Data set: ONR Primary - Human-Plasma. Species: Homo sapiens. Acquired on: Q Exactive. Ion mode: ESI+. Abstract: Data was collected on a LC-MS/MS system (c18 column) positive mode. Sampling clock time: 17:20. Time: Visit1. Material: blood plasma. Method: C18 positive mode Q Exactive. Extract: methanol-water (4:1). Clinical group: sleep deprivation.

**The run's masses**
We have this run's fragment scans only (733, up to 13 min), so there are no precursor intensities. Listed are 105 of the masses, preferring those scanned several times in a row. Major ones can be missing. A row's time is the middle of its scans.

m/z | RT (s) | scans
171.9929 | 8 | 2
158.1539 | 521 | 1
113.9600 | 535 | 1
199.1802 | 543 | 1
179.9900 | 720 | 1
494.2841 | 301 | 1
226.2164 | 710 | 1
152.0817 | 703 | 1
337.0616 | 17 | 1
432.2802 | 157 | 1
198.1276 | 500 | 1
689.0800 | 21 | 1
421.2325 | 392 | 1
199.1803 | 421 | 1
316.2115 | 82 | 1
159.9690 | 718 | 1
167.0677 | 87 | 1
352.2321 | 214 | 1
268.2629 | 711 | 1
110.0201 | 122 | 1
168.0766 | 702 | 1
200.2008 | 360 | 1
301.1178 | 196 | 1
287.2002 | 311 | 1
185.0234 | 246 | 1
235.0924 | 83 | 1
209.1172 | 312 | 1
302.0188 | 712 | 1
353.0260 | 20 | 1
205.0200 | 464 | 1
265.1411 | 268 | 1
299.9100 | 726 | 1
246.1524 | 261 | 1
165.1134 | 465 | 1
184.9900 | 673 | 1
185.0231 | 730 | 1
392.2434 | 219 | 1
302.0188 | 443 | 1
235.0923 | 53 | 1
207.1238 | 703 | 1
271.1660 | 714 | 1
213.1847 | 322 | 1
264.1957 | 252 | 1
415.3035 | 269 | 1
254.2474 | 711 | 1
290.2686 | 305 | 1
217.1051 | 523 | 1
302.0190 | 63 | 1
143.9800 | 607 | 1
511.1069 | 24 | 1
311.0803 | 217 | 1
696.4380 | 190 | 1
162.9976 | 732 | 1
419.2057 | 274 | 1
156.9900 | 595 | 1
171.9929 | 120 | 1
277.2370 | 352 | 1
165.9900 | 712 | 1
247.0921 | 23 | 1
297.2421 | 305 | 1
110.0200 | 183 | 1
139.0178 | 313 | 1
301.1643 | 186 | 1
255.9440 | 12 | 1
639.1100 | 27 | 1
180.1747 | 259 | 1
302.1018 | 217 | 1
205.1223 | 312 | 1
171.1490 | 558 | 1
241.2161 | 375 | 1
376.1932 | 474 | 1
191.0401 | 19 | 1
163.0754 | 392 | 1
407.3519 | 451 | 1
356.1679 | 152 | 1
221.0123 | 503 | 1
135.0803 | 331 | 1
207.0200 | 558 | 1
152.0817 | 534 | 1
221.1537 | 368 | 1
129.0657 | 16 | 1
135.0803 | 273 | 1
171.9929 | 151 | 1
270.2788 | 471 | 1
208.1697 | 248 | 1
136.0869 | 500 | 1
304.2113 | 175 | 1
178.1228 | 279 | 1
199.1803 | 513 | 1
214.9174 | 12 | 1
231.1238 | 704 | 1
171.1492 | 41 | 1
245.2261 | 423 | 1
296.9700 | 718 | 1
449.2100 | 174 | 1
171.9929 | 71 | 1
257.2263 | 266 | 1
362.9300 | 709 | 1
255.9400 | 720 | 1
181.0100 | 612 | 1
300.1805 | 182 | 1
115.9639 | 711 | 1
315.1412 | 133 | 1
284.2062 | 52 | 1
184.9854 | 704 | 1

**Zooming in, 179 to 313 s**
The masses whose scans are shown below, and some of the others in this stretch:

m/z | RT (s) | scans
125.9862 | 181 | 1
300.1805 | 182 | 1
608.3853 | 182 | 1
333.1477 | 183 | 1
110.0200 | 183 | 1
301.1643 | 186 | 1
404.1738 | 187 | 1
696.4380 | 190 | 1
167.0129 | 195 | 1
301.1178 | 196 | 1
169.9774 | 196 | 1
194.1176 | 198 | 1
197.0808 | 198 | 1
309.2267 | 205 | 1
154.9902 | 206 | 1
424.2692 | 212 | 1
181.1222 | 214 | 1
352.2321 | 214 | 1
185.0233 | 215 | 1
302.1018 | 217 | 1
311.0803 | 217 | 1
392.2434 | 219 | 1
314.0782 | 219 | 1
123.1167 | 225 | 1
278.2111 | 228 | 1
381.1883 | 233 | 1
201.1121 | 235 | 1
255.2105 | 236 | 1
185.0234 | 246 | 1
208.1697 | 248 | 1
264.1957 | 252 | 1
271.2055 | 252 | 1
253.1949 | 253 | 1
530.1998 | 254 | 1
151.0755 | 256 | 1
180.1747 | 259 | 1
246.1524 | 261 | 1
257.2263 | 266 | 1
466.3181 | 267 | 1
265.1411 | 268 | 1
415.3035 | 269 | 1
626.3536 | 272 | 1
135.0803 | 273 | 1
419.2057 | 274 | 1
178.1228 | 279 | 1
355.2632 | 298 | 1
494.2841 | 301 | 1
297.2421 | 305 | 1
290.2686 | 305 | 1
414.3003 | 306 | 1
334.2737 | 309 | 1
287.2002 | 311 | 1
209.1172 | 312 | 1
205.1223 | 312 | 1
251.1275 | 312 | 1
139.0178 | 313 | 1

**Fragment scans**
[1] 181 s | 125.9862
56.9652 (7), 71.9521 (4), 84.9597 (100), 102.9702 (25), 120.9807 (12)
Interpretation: Reads as calcium adduct ion (CaC3H4NO2+). Estimated probability 0.65.

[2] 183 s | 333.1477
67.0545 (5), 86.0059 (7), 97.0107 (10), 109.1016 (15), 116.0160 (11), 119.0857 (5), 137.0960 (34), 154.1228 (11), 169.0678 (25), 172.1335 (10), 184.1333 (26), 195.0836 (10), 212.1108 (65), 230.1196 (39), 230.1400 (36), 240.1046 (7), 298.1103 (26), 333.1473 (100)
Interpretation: Precursor loses H2O + NH3 to 298.1103. Ion C14H25N2O5S+, likely [M+H]+ of C14H24N2O5S; structure open. Estimated probability 0.89. Class: Carboxylic acids and derivatives.
Structure candidates for C14H24N2O5S [M+H]+, most likely first: 0.17 O=C(O)CCCCCCCC1NC(C(=O)NCC(=O)O)CS1 (in silico); 0.83 other

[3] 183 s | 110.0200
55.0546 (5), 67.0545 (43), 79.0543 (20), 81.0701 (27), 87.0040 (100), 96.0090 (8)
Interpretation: No formula scored well. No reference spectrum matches.

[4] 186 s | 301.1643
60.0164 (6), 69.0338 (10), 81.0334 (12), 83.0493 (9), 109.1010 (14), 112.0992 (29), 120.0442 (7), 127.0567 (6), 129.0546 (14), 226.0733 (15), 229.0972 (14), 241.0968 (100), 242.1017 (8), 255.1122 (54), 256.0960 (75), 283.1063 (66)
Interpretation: Best ion formula, uncertain: C15H25O6+. This spectrum alone may not be enough to confirm it. Much of the strong signal is not assigned to this ion.

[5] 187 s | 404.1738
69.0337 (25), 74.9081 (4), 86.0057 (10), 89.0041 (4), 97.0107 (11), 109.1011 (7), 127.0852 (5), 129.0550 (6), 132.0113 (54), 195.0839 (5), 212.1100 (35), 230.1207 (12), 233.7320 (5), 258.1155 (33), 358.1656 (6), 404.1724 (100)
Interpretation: Precursor loses C6H10O4 to 258.1155. Small ions: 129.0550 C6H9O3+, 109.1011 C8H13+, 69.0337 C4H5O+. Candidate ion formulas, none certain: C18H30NO7S+, score 0.69. Top candidate: [M+H]+ of C18H29NO7S. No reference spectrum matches.

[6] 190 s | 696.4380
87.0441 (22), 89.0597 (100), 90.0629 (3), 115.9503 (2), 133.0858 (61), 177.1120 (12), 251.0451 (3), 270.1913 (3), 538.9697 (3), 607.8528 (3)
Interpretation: Likely HO-PEG15-OH, OCCOCCOCCOCCOCCOCCOCCOCCOCCOCCOCCOCCOCCOCCOCCO (C30H62O16, [M+NH4]+). Estimated probability 0.89.
Structure candidates for C30H62O16 [M+NH4]+, most likely first: 0.89 HO-PEG15-OH, OCCOCCOCCOCCOCCOCCOCCOCCOCCOCCOCCOCCOCCOCCOCCO; 0.11 other

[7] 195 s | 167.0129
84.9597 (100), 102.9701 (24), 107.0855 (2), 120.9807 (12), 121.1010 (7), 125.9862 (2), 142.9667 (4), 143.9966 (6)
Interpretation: Reads as inorganic or metal-containing ion. Estimated probability 0.80.

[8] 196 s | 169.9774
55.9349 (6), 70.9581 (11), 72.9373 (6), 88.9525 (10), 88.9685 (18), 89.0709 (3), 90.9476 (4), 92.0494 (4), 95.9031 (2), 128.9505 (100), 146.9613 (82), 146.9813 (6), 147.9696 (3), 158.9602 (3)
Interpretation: Reads as inorganic or metal-containing ion. Estimated probability 0.80.

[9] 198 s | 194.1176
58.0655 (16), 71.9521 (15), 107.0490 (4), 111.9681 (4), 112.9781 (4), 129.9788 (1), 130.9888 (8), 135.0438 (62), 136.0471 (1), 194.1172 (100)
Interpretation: Precursor loses C3H9N to 135.0438. Ion C11H16NO2+, likely [M]+ of C11H16NO2; structure open. Estimated probability 0.81.
Structure candidates for C11H16NO2 [M]+, most likely first: 0.48 (4-carboxyphenyl)methyl-trimethylazanium, C[N+](C)(C)Cc1ccc(C(=O)O)cc1; 0.03 (3-carboxyphenyl)methyl-trimethylazanium, C[N+](C)(C)Cc1cccc(C(=O)O)c1; 0.49 other

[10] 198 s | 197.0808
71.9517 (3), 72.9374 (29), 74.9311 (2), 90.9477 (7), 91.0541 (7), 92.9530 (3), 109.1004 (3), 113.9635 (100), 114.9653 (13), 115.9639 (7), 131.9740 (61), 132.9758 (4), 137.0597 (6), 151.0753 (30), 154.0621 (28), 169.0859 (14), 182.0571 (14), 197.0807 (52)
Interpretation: Precursor loses CO to 169.0859, CH2O2 to 151.0753. Ion C10H13O4+, likely [M+H]+ of C10H12O4; structure open. Much of the strong signal is not assigned to this ion.

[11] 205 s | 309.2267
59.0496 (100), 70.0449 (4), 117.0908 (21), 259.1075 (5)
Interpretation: [M+H]+ of C15H32O6; best candidate, uncertain: PPG (5), CC(O)COC(C)COC(C)COC(C)COC(C)CO. Estimated probability 0.66. Class: Organooxygen compounds.
Structure candidates for C15H32O6 [M+H]+, most likely first: 0.66 PPG (5), CC(O)COC(C)COC(C)COC(C)COC(C)CO; 0.13 CC(O)COC(C)COCC(C)OCC(C)OCC(C)O; 0.03 CC(O)COCC(C)OC(C)COCC(C)OC(C)CO; 0.18 other

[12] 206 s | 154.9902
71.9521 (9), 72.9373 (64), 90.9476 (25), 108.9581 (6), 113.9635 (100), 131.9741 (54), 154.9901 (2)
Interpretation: Reads as inorganic or metal-containing ion. Estimated probability 0.80.

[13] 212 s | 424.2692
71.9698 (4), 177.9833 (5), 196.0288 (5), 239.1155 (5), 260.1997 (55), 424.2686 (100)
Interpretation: Best ion formula, uncertain: C23H38NO6+. Estimated probability 0.84.

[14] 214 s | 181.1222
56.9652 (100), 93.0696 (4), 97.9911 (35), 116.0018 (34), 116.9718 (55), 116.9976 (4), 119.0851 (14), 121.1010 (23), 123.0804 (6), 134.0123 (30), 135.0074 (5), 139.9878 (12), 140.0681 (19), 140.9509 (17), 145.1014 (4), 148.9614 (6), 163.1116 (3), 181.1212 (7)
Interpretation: Precursor loses C2H4O2 to 121.1010. Best ion formula, uncertain: C11H17O2+. Another ion of the same compound would help confirm this. Much of the strong signal is not assigned to this ion.

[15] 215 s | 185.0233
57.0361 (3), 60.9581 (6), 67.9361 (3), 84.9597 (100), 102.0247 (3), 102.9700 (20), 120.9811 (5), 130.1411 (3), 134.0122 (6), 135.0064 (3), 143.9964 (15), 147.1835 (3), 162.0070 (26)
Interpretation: Reads as calcium adduct ion (CaC5H9N2O3+). Estimated probability 0.93.

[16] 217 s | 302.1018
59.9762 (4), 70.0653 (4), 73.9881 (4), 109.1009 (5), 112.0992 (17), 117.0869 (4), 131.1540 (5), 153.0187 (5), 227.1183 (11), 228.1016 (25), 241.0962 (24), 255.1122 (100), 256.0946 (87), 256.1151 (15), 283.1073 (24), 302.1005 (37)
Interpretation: Reads as metal adduct ion. Estimated probability 0.52.

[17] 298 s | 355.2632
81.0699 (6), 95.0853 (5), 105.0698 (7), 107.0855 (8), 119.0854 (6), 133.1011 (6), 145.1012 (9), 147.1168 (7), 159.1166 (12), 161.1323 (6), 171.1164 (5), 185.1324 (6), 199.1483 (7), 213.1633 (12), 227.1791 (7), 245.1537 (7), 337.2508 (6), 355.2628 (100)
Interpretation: Composition C24H35O2+; not identified further. Estimated probability 1.00.

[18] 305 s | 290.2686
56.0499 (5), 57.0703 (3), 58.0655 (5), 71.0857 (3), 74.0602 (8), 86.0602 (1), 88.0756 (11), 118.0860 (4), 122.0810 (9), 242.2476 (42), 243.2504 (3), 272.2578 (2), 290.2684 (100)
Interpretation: Composition C16H36NO3+; not identified further. Estimated probability 0.99. Class: Organonitrogen compounds.

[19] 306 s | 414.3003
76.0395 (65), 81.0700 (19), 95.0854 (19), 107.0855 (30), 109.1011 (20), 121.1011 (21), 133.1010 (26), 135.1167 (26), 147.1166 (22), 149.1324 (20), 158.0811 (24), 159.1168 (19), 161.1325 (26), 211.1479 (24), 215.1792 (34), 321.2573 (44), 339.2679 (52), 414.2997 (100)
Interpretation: Composition C26H40NO3+; not identified further. Estimated probability 1.00.

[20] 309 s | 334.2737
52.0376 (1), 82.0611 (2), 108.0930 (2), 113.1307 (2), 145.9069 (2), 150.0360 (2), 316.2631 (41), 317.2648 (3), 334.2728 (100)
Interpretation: Composition C21H36NO2+; not identified further. Estimated probability 0.99.

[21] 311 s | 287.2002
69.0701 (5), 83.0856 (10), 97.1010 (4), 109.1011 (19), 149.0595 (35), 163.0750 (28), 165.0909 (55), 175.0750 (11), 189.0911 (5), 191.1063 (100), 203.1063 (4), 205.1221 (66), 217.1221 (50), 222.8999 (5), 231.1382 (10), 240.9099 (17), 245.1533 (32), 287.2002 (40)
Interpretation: Composition C19H27O2+; not identified further. Estimated probability 0.99. Class: Prenol lipids.

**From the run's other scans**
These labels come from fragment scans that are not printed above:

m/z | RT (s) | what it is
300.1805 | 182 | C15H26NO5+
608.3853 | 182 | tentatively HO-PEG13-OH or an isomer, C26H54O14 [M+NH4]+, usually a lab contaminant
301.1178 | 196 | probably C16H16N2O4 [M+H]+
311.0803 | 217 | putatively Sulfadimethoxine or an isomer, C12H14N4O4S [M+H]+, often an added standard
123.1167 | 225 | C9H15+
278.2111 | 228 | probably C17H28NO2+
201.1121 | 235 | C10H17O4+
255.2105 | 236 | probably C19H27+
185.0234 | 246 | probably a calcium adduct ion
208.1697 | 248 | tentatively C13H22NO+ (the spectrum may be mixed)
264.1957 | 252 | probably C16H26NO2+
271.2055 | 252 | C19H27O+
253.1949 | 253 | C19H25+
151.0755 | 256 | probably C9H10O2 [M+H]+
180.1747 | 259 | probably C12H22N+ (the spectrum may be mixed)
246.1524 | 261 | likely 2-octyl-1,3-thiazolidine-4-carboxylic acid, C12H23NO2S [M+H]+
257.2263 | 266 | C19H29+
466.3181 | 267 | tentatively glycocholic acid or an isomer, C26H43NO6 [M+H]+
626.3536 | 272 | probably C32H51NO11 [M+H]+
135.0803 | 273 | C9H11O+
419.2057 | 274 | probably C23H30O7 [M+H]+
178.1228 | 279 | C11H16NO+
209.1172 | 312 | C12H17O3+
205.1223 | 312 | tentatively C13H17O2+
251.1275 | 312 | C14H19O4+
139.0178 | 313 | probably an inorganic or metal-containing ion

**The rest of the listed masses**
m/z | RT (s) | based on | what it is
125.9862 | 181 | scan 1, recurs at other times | probably a calcium adduct ion (perhaps background, or a peak's tail)
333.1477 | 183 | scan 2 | probably C14H24N2O5S [M+H]+
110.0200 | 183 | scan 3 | unassigned
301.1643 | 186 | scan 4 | tentatively C15H25O6+ (the spectrum may be mixed)
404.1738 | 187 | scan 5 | unassigned
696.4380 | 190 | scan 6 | likely HO-PEG15-OH, C30H62O16 [M+NH4]+, usually a lab contaminant
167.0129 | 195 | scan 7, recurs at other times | probably an inorganic or metal-containing ion (perhaps background, or a peak's tail)
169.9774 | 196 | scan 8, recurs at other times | probably an inorganic or metal-containing ion (perhaps background, or a peak's tail)
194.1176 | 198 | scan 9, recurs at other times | probably C11H16NO2 [M]+ (perhaps background, or a peak's tail)
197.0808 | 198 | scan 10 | probably C10H12O4 [M+H]+ (the spectrum may be mixed)
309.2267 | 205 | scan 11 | tentatively PPG (5), C15H32O6 [M+H]+, usually a lab contaminant
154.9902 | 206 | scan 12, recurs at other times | probably an inorganic or metal-containing ion (perhaps background, or a peak's tail)
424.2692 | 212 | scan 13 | tentatively C23H38NO6+
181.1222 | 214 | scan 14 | tentatively C11H17O2+ (the spectrum may be mixed)
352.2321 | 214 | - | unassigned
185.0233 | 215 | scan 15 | probably a calcium adduct ion
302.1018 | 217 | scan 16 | probably a metal adduct ion
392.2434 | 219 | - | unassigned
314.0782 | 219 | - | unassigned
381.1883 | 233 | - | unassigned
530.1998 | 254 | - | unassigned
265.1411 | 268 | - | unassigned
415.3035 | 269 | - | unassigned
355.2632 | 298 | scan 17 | C24H35O2+
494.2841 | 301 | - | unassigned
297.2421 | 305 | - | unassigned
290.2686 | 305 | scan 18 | C16H36NO3+
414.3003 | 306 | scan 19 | C26H40NO3+
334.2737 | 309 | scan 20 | C21H36NO2+
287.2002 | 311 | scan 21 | C19H27O2+